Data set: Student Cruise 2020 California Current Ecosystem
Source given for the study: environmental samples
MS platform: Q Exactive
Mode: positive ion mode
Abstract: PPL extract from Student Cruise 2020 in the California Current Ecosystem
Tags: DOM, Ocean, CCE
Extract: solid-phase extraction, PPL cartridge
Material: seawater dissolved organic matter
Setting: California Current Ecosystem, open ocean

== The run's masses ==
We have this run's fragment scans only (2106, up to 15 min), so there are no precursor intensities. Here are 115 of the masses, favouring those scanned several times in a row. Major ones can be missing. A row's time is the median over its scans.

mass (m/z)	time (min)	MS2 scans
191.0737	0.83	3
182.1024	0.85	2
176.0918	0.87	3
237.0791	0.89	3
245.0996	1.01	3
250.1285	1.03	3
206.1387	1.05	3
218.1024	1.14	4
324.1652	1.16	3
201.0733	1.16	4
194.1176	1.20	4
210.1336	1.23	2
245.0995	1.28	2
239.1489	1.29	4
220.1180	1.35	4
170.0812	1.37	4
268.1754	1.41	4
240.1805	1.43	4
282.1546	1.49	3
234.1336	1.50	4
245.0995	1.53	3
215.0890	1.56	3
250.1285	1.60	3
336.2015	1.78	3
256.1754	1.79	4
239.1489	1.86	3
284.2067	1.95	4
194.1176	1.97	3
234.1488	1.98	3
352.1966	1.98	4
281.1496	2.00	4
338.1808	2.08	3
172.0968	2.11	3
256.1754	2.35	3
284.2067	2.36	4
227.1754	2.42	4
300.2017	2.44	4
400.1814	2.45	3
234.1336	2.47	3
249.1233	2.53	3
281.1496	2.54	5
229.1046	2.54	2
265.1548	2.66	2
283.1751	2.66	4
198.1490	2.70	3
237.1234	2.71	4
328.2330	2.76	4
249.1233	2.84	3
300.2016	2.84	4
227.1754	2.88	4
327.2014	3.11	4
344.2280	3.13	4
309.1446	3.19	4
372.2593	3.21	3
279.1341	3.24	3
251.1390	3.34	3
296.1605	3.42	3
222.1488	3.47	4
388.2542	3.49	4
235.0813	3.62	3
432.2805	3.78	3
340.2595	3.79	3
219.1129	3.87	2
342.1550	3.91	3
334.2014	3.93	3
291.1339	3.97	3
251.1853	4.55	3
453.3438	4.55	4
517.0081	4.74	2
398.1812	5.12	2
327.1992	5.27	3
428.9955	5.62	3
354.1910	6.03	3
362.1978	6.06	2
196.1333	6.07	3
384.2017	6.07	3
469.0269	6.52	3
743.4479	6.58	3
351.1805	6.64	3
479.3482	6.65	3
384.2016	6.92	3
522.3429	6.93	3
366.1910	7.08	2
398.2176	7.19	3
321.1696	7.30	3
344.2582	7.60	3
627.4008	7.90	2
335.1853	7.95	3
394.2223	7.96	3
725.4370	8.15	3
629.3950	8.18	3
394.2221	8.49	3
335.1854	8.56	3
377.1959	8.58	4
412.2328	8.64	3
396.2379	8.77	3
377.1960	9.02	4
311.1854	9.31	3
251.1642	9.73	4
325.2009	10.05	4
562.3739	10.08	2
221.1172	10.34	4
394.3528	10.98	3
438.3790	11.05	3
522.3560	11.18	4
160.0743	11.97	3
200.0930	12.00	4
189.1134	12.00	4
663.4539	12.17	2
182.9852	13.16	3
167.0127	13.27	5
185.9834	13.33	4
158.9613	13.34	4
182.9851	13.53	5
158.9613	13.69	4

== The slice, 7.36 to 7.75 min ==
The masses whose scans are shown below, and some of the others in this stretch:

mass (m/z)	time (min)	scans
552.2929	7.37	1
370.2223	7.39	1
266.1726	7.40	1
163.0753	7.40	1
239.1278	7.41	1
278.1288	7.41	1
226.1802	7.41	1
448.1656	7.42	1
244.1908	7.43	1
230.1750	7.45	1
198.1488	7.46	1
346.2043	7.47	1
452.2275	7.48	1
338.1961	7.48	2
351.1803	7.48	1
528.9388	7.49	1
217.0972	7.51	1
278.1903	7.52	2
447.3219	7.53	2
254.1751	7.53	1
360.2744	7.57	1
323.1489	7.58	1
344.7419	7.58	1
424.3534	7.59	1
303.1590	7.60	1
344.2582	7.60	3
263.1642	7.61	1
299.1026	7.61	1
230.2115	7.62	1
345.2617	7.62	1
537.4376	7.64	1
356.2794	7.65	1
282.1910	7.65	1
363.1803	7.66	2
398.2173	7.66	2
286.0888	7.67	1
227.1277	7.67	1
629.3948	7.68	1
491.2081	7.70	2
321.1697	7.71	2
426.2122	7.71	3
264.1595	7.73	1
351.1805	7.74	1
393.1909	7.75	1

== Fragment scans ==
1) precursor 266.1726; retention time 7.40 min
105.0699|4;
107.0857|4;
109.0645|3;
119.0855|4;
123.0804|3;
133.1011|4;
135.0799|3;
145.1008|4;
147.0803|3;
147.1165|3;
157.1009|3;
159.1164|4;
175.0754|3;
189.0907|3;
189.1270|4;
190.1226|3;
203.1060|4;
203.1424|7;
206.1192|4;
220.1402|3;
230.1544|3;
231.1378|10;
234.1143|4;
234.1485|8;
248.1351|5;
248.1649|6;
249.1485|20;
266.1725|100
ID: Composition C13H25NNaO3+; not identified further. This ion alone may not settle the call.

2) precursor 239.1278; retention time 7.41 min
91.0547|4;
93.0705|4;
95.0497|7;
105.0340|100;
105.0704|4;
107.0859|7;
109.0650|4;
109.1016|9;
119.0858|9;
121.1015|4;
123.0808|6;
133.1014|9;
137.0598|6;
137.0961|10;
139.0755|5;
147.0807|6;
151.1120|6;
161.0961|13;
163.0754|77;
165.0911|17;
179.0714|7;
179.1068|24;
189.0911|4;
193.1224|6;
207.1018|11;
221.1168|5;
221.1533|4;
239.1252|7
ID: Ion C13H19O4+, likely [M+H]+ of C13H18O4; structure open.
Annotated peaks:
- 207.1018: C12H15O3+ loss of CH4O
- 193.1224: C12H17O2+ loss of CH2O2
- 189.0911: C12H13O2+
- 179.1068: C11H15O2+ loss of C2H4O2
- 179.0714: C10H11O3+ loss of C3H8O
- 165.0911: C10H13O2+ loss of C3H6O2
- 163.0754: C10H11O2+ loss of C3H8O2
- 161.0961: C11H13O+ loss of C2H6O3
- 151.1120: C10H15O+ loss of C3H4O3
- 147.0807: C10H11O+ loss of C3H8O3
- 139.0755: C8H11O2+
- 137.0961: C9H13O+
- 137.0598: C8H9O2+
- 123.0808: C8H11O+
- 121.1015: C9H13+
- 119.0858: C9H11+
- 109.1016: C8H13+
- 109.0650: C7H9O+
- 107.0859: C8H11+
- 105.0704: C8H9+
- 105.0340: C7H5O+
- 95.0497: C6H7O+
- 93.0705: C7H9+
- 91.0547: C7H7+

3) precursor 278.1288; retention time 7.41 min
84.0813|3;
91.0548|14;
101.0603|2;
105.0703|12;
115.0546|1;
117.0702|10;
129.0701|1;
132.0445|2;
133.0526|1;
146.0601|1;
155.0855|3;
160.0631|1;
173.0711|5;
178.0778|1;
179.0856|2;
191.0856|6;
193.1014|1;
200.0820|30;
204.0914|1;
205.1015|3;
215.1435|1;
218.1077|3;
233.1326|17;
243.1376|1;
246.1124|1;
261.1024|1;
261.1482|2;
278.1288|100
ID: Tentatively Coelenteramine, Nc1ncc(-c2ccc(O)cc2)nc1Cc1ccccc1 (C17H15N3O, [M+H]+). A better scan would help confirm this.
Chance of each structure for C17H15N3O [M+H]+:
- Coelenteramine, Nc1ncc(-c2ccc(O)cc2)nc1Cc1ccccc1 (64%)
- not listed (36%)
Annotated peaks:
- 278.1288: C17H16N3O+ precursor
- 261.1024: C17H13N2O+ loss of NH3
- 205.1015: C16H13+ loss of CH3N3O
- 200.0820: C11H10N3O+ loss of C6H6
- 191.0856: C15H11+ loss of C2H5N3O
- 179.0856: C14H11+ loss of C3H5N3O
- 173.0711: C10H9N2O+
- 155.0855: C12H11+
- 132.0445: C8H6NO+
- 117.0702: C9H9+
- 105.0703: C8H9+
- 91.0548: C7H7+
- 84.0813: C5H10N+

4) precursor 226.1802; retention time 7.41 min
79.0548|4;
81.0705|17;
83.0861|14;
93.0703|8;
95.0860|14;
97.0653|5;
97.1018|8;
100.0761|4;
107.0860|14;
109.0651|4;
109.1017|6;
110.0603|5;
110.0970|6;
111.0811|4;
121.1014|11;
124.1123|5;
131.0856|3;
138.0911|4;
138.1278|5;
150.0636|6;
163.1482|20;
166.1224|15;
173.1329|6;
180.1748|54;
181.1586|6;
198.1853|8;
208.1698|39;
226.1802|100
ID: Composition C13H24NO2+; not identified further.
Annotated peaks:
- 226.1802: C13H24NO2+ precursor
- 208.1698: C13H22NO+ loss of H2O
- 198.1853: C12H24NO+ loss of CO
- 181.1586: C12H21O+ loss of CH3NO
- 180.1748: C12H22N+ loss of CH2O2
- 173.1329: C13H17+ loss of 2 H2O + NH3
- 166.1224: C10H16NO+ loss of C3H8O
- 163.1482: C12H19+ loss of CH5NO2
- 138.1278: C9H16N+ loss of C4H8O2
- 138.0911: C8H12NO+ loss of C5H12O
- 131.0856: C10H11+
- 124.1123: C8H14N+
- 121.1014: C9H13+
- 111.0811: C7H11O+
- 110.0970: C7H12N+
- 110.0603: C6H8NO+
- 109.1017: C8H13+
- 109.0651: C7H9O+
- 107.0860: C8H11+
- 100.0761: C5H10NO+
- 97.1018: C7H13+
- 97.0653: C6H9O+
- 95.0860: C7H11+
- 93.0703: C7H9+
- 83.0861: C6H11+
- 81.0705: C6H9+
- 79.0548: C6H7+

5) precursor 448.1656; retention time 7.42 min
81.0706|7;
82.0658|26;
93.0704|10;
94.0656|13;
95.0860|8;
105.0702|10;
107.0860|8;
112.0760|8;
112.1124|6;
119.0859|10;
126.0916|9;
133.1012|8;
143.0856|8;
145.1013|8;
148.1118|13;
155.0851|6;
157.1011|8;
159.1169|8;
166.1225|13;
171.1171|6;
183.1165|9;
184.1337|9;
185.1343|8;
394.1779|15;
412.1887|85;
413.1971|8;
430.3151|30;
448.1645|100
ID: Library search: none. No confident formula. Fragments with one fitting formula: 171.1171 C13H15+, 159.1169 C12H15+, 157.1011 C12H13+, 145.1013 C11H13+, 143.0856 C11H11+, 126.0916 C7H12NO+, 119.0859 C9H11+, 112.1124 C7H14N+, 112.0760 C6H10NO+, 107.0860 C8H11+, 105.0702 C8H9+, 95.0860 C7H11+, 94.0656 C6H8N+, 93.0704 C7H9+, 82.0658 C5H8N+.

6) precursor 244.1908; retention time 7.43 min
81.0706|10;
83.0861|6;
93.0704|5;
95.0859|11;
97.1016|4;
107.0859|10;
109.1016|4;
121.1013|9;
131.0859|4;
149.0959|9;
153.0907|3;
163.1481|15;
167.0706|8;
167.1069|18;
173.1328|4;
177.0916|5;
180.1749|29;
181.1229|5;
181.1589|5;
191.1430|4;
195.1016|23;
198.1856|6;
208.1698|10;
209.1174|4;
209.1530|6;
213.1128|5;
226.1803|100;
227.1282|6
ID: Ion C13H26NO3+, likely [M+H]+ of C13H25NO3; structure open.
Chance of each structure for C13H25NO3 [M+H]+:
- 13-amino-13-oxotridecanoic acid, NC(=O)CCCCCCCCCCCC(=O)O (in silico) (21%)
- not listed (79%)
Annotated peaks:
- 226.1803: C13H24NO2+ loss of H2O
- 208.1698: C13H22NO+ loss of 2 H2O
- 198.1856: C12H24NO+ loss of CH2O2
- 181.1589: C12H21O+ loss of CH5NO2
- 181.1229: C11H17O2+
- 180.1749: C12H22N+ loss of CH2O2 + H2O
- 173.1328: C13H17+
- 167.1069: C10H15O2+
- 163.1481: C12H19+
- 149.0959: C10H13O+
- 121.1013: C9H13+
- 107.0859: C8H11+
- 95.0859: C7H11+
- 93.0704: C7H9+
- 83.0861: C6H11+
- 81.0706: C6H9+

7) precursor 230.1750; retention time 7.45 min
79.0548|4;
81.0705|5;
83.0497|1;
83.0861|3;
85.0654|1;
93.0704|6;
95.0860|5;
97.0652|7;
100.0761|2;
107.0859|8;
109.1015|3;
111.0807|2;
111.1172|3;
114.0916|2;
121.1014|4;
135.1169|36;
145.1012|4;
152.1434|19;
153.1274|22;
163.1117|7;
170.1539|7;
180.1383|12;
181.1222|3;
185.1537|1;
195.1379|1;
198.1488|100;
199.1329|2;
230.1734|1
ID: Ion C12H24NO3+, likely [M+H]+ of C12H23NO3; structure open. Class: Fatty Acyls.
Annotated peaks:
- 230.1734: C12H24NO3+ precursor
- 198.1488: C11H20NO2+ loss of CH4O
- 180.1383: C11H18NO+
- 170.1539: C10H20NO+ loss of C2H4O2
- 163.1117: C11H15O+
- 153.1274: C10H17O+ loss of C2H7NO2
- 152.1434: C10H18N+ loss of C2H6O3
- 135.1169: C10H15+
- 107.0859: C8H11+
- 97.0652: C6H9O+
- 95.0860: C7H11+
- 93.0704: C7H9+
- 81.0705: C6H9+

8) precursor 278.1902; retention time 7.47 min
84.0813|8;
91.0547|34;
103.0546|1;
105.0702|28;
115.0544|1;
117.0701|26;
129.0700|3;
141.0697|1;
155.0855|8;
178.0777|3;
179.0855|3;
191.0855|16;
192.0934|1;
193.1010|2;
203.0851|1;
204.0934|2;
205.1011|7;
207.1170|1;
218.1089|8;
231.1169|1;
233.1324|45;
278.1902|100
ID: Putatively Amitriptyline (C20H23N, [M+H]+): CN(C)CCC=C1c2ccccc2CCc2ccccc21.
Annotated peaks:
- 278.1902: C20H24N+ precursor
- 233.1324: C18H17+ loss of C2H7N
- 218.1089: C17H14+•
- 207.1170: C16H15+ from *C=C1c2ccccc2CCc2ccccc21
- 205.1011: C16H13+ from *C=C1c2ccccc2CCc2ccccc21
- 193.1010: C15H13+ loss of C5H11N
- 191.0855: C15H11+ loss of C5H13N
- 179.0855: C14H11+ loss of C6H13N
- 155.0855: C12H11+
- 141.0697: C11H9+
- 129.0700: C10H9+
- 117.0701: C9H9+
- 115.0544: C9H7+
- 105.0702: C8H9+
- 103.0546: C8H7+
- 91.0547: C7H7+ benzyl/tropylium
- 84.0813: C5H10N+

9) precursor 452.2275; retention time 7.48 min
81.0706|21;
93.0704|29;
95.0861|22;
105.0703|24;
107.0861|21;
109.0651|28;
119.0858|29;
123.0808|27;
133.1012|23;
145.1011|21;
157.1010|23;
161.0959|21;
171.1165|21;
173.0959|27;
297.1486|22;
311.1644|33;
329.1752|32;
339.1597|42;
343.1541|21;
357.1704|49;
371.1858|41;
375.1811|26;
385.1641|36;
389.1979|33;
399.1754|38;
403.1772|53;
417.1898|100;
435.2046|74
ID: Ion C23H34NO8+, likely [M+NH4]+ of C23H30O8; structure open.
Annotated peaks:
- 403.1772: C22H27O7+
- 389.1979: C22H29O6+ loss of CH5NO2
- 375.1811: C21H27O6+ loss of C2H7NO2
- 371.1858: C22H27O5+
- 357.1704: C21H25O5+
- 343.1541: C20H23O5+
- 339.1597: C21H23O4+
- 329.1752: C20H25O4+
- 311.1644: C20H23O3+
- 173.0959: C12H13O+
- 171.1165: C13H15+
- 161.0959: C11H13O+
- 157.1010: C12H13+
- 145.1011: C11H13+
- 123.0808: C8H11O+
- 119.0858: C9H11+
- 109.0651: C7H9O+
- 107.0861: C8H11+
- 105.0703: C8H9+
- 95.0861: C7H11+
- 93.0704: C7H9+
- 81.0706: C6H9+

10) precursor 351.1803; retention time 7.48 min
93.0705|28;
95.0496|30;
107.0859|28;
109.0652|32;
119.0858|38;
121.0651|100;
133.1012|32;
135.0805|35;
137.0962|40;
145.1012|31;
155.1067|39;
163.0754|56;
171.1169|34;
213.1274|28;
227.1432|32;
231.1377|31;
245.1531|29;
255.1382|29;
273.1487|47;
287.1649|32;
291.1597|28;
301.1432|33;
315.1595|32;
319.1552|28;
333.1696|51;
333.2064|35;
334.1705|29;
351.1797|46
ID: Composition C19H27O6+; not identified further.
Annotated peaks:
- 351.1797: C19H27O6+ precursor
- 333.1696: C19H25O5+ loss of H2O
- 319.1552: C18H23O5+ loss of CH4O
- 315.1595: C19H23O4+ loss of 2 H2O
- 291.1597: C17H23O4+ loss of C2H4O2
- 287.1649: C18H23O3+ loss of CH2O2 + H2O
- 273.1487: C17H21O3+ loss of C2H6O3
- 255.1382: C17H19O2+
- 231.1377: C15H19O2+
- 227.1432: C16H19O+
- 213.1274: C15H17O+
- 171.1169: C13H15+
- 163.0754: C10H11O2+
- 155.1067: C9H15O2+
- 145.1012: C11H13+
- 137.0962: C9H13O+
- 135.0805: C9H11O+
- 121.0651: C8H9O+
- 119.0858: C9H11+
- 109.0652: C7H9O+
- 107.0859: C8H11+
- 95.0496: C6H7O+
- 93.0705: C7H9+

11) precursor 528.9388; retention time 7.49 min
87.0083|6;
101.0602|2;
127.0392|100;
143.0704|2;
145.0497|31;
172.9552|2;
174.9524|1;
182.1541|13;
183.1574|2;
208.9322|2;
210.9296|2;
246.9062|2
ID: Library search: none. No confident formula. Fragments with one fitting formula: 145.0497 C6H9O4+, 127.0392 C6H7O3+, 87.0083 C3H3O3+.

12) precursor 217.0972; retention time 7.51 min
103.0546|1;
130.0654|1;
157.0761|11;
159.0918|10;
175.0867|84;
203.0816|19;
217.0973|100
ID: Ion C12H13N2O2+, likely [M+H]+ of C12H12N2O2; structure open. Class: Diazanaphthalenes.
Annotated peaks:
- 217.0973: C12H13N2O2+ precursor
- 203.0816: C11H11N2O2+ loss of CH2
- 175.0867: C10H11N2O+ loss of C2H2O
- 159.0918: C10H11N2+ loss of C2H2O2
- 157.0761: C10H9N2+ loss of C2H4O2

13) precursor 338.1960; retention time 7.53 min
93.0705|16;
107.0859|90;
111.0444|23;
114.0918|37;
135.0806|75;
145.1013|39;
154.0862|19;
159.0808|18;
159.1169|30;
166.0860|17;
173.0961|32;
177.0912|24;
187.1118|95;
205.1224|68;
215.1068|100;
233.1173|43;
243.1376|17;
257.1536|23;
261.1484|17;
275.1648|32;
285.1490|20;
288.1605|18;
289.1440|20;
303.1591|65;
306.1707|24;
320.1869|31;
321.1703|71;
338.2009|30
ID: Composition C18H28NO5+; not identified further.
Annotated peaks:
- 338.2009: C18H28NO5+ precursor
- 321.1703: C18H25O5+ loss of NH3
- 320.1869: C18H26NO4+ loss of H2O
- 306.1707: C17H24NO4+ loss of CH4O
- 303.1591: C18H23O4+ loss of H2O + NH3
- 289.1440: C17H21O4+
- 288.1605: C17H22NO3+
- 285.1490: C18H21O3+ loss of 2 H2O + NH3
- 275.1648: C17H23O3+ loss of CH5NO2
- 261.1484: C16H21O3+ loss of C2H7NO2
- 257.1536: C17H21O2+
- 233.1173: C14H17O3+
- 205.1224: C13H17O2+
- 187.1118: C13H15O+
- 177.0912: C11H13O2+
- 173.0961: C12H13O+
- 166.0860: C9H12NO2+
- 159.1169: C12H15+
- 159.0808: C11H11O+
- 154.0862: C8H12NO2+
- 145.1013: C11H13+
- 135.0806: C9H11O+
- 114.0918: C6H12NO+
- 111.0444: C6H7O2+
- 107.0859: C8H11+
- 93.0705: C7H9+

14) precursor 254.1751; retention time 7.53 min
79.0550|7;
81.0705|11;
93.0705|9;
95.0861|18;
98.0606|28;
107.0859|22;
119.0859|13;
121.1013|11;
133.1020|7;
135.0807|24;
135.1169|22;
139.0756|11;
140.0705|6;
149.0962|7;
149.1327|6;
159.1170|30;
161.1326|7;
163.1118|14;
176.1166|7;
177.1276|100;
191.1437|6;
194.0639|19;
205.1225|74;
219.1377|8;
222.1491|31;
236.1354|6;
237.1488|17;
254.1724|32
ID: Composition C14H24NO3+; not identified further.
Annotated peaks:
- 237.1488: C14H21O3+ loss of NH3
- 222.1491: C13H20NO2+ loss of CH4O
- 219.1377: C14H19O2+ loss of H2O + NH3
- 205.1225: C13H17O2+
- 191.1437: C13H19O+ loss of CH5NO2
- 177.1276: C12H17O+ loss of C2H7NO2
- 163.1118: C11H15O+ loss of C3H9NO2
- 161.1326: C12H17+ loss of C2H7NO3
- 159.1170: C12H15+
- 149.1327: C11H17+
- 149.0962: C10H13O+
- 140.0705: C7H10NO2+
- 139.0756: C8H11O2+
- 135.1169: C10H15+
- 135.0807: C9H11O+
- 121.1013: C9H13+
- 119.0859: C9H11+
- 107.0859: C8H11+
- 98.0606: C5H8NO+
- 95.0861: C7H11+
- 93.0705: C7H9+
- 81.0705: C6H9+
- 79.0550: C6H7+

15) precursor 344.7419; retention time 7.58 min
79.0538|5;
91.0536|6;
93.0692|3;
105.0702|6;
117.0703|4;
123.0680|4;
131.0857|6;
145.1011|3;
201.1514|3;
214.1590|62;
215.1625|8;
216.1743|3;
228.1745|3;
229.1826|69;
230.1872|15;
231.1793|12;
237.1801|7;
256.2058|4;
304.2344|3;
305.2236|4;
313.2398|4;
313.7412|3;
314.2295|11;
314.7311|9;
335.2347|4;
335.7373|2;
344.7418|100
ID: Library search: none. No confident formula. Neutral losses: CH2O to 314.7311. Fragments with one fitting formula: 131.0857 C10H11+, 117.0703 C9H9+, 105.0702 C8H9+.

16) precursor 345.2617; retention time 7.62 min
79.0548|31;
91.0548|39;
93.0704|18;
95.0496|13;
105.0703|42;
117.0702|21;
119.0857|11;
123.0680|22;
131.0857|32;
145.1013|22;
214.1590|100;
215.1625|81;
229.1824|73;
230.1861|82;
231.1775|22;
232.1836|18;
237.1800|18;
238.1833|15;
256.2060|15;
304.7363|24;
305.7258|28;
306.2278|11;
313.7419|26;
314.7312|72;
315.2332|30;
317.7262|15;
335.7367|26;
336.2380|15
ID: Ion formula probably C22H34NO2+. What was isolated is the M+1 isotope of that ion.

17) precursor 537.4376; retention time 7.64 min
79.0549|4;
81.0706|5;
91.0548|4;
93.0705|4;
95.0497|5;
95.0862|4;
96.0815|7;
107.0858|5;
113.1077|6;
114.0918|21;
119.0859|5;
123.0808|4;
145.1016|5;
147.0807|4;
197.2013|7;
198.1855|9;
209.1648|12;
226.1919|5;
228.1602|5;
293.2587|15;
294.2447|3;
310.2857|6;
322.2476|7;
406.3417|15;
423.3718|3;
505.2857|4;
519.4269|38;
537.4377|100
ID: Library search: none. Tentative formulas, best first: C30H57N4O4+ 0.40. Fragments with one fitting formula: 145.1016 C11H13+, 123.0808 C8H11O+, 119.0859 C9H11+, 114.0918 C6H12NO+, 113.1077 C6H13N2+, 107.0858 C8H11+, 96.0815 C6H10N+, 95.0862 C7H11+, 95.0497 C6H7O+, 93.0705 C7H9+, 91.0548 C7H7+, 79.0549 C6H7+.

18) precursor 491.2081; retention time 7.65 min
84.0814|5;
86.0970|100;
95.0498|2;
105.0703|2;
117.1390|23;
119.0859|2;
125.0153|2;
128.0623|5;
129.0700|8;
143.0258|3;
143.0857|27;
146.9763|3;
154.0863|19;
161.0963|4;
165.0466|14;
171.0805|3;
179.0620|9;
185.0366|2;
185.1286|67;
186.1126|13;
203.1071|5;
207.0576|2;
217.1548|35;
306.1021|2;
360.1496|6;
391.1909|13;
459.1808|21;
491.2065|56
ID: Ion formula probably C23H37Cl2N2O5+.
Annotated peaks:
- 491.2065: C23H37Cl2N2O5+ precursor
- 391.1909: C22H30ClNO3+•
- 360.1496: C18H28Cl2NO2+
- 217.1548: C10H21N2O3+
- 203.1071: C13H15O2+
- 186.1126: C9H16NO3+
- 185.1286: C9H17N2O2+
- 179.0620: C11H12Cl+
- 165.0466: C10H10Cl+
- 154.0863: C8H12NO2+
- 143.0857: C11H11+
- 129.0700: C10H9+
- 117.1390: C6H17N2+
- 86.0970: C5H12N+
- 84.0814: C5H10N+

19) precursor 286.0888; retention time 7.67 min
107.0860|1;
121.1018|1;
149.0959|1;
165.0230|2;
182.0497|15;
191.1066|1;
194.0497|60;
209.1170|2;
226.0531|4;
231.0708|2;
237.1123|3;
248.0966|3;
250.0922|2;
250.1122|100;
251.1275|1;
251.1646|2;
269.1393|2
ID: Ion C11H17ClN5S+, likely [M+H]+ of C11H16ClN5S; structure open.
Annotated peaks:
- 250.1122: C11H16N5S+ loss of HCl
- 194.0497: C7H8N5S+ loss of C4H9Cl
- 182.0497: C6H8N5S+

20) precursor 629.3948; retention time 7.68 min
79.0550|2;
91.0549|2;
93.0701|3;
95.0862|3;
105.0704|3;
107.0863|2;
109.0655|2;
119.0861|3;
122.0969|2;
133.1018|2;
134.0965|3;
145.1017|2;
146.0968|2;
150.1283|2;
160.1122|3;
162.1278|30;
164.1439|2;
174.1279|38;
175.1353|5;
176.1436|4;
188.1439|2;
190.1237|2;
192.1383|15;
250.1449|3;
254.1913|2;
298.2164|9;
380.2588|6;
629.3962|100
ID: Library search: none. Tentative formulas, best first: C39H53N2O5+ 0.48. Fragments with one fitting formula: 174.1279 C12H16N+, 164.1439 C11H18N+, 162.1278 C11H16N+, 160.1122 C11H14N+, 150.1283 C10H16N+, 145.1017 C11H13+, 134.0965 C9H12N+, 119.0861 C9H11+, 105.0704 C8H9+, 95.0862 C7H11+, 93.0701 C7H9+, 91.0549 C7H7+.

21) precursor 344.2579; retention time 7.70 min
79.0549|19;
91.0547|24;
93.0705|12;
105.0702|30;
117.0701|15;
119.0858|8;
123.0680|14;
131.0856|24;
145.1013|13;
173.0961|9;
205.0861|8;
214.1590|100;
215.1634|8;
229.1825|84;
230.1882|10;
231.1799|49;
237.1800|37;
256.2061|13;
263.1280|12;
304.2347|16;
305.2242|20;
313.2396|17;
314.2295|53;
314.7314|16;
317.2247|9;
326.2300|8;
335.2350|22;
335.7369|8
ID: Ion C22H34NO2+, likely [M+H]+ of C22H33NO2; structure open. A better scan would help confirm this.
Annotated peaks:
- 256.2061: C18H26N+ loss of C4H8O2
- 229.1825: C16H23N+•
- 214.1590: C15H20N+
- 173.0961: C12H13O+
- 145.1013: C11H13+
- 131.0856: C10H11+
- 123.0680: C7H9NO+•
- 119.0858: C9H11+
- 117.0701: C9H9+
- 105.0702: C8H9+
- 93.0705: C7H9+
- 91.0547: C7H7+
- 79.0549: C6H7+

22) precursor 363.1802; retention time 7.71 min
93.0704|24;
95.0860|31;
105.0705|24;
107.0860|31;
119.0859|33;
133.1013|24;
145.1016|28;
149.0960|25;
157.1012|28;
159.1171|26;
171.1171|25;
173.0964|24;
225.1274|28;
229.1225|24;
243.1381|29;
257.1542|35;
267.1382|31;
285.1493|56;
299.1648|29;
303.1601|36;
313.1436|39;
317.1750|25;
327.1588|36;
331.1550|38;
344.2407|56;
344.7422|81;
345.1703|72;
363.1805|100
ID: Ion C20H27O6+, likely [M+H]+ of C20H26O6; structure open.
Annotated peaks:
- 363.1805: C20H27O6+ precursor
- 345.1703: C20H25O5+ loss of H2O
- 331.1550: C19H23O5+ loss of CH4O
- 317.1750: C19H25O4+ loss of CH2O2
- 313.1436: C19H21O4+
- 303.1601: C18H23O4+ loss of C2H4O2
- 299.1648: C19H23O3+ loss of CH2O2 + H2O
- 285.1493: C18H21O3+ loss of C2H6O3
- 267.1382: C18H19O2+
- 257.1542: C17H21O2+
- 243.1381: C16H19O2+
- 229.1225: C15H17O2+
- 225.1274: C16H17O+
- 173.0964: C12H13O+
- 171.1171: C13H15+
- 159.1171: C12H15+
- 157.1012: C12H13+
- 149.0960: C10H13O+
- 145.1016: C11H13+
- 119.0859: C9H11+
- 107.0860: C8H11+
- 105.0705: C8H9+
- 95.0860: C7H11+
- 93.0704: C7H9+

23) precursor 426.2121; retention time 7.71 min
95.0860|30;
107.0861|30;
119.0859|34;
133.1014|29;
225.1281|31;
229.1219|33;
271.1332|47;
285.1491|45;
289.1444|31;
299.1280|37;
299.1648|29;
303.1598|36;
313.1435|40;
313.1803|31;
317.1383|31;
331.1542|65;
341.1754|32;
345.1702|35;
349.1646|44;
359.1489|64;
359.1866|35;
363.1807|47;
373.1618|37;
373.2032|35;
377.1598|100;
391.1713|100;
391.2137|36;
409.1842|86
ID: Ion C21H32NO8+, likely [M+NH4]+ of C21H28O8; structure open.
Annotated peaks:
- 377.1598: C20H25O7+
- 363.1807: C20H27O6+ loss of CH5NO2
- 359.1489: C20H23O6+
- 349.1646: C19H25O6+ loss of C2H7NO2
- 345.1702: C20H25O5+
- 331.1542: C19H23O5+
- 317.1383: C18H21O5+
- 313.1803: C20H25O3+
- 313.1435: C19H21O4+
- 303.1598: C18H23O4+
- 299.1648: C19H23O3+
- 299.1280: C18H19O4+
- 289.1444: C17H21O4+
- 285.1491: C18H21O3+
- 229.1219: C15H17O2+
- 225.1281: C16H17O+
- 119.0859: C9H11+
- 107.0861: C8H11+
- 95.0860: C7H11+

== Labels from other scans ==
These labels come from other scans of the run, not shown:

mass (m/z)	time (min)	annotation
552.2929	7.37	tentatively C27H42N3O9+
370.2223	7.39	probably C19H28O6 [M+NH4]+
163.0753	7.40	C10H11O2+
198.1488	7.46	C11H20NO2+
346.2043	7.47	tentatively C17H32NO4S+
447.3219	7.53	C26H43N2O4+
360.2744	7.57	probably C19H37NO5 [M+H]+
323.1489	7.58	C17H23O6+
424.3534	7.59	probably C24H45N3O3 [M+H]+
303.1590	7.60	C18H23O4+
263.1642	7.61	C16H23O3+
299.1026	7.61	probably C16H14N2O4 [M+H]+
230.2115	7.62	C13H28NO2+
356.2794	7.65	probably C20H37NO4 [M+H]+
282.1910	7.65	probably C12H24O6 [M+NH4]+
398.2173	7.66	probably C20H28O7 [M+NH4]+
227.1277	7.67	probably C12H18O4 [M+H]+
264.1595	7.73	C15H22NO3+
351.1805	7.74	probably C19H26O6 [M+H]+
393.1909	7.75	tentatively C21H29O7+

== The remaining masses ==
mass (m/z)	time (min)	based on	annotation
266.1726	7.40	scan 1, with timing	probably [M+Na]+ of the molecule that gives 244.1908 (C13H25NO3)
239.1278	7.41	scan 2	probably C13H18O4 [M+H]+
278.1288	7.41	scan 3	tentatively Coelenteramine, C17H15N3O [M+H]+
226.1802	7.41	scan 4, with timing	probably [M+H-H2O]+ of the molecule that gives 244.1908 (C13H25NO3)
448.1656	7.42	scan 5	not assigned
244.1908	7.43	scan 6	probably C13H25NO3 [M+H]+
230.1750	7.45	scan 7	probably C12H23NO3 [M+H]+
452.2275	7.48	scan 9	probably C23H30O8 [M+NH4]+
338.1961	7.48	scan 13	C18H28NO5+
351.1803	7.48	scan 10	C19H27O6+
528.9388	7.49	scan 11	not assigned
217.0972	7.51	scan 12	probably C12H12N2O2 [M+H]+
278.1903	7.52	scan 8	putatively Amitriptyline, C20H23N [M+H]+
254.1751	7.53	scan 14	C14H24NO3+
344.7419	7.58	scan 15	not assigned
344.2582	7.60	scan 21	probably C22H33NO2 [M+H]+
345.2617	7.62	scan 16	perhaps an isotope peak of C22H34NO2+
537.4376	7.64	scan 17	not assigned
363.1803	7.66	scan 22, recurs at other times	probably C20H26O6 [M+H]+ (perhaps background, or a peak's tail)
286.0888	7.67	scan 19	probably C11H16ClN5S [M+H]+
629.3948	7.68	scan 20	not assigned
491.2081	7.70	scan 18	tentatively C23H37Cl2N2O5+
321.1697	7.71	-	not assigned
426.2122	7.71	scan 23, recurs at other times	probably C21H28O8 [M+NH4]+ (perhaps background, or a peak's tail)

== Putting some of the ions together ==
- At 7.43 min, 3 masses probably come from one molecule, C13H25NO3: 244.1908 [M+H]+, 266.1726 [M+Na]+ and 226.1802 [M+H-H2O]+.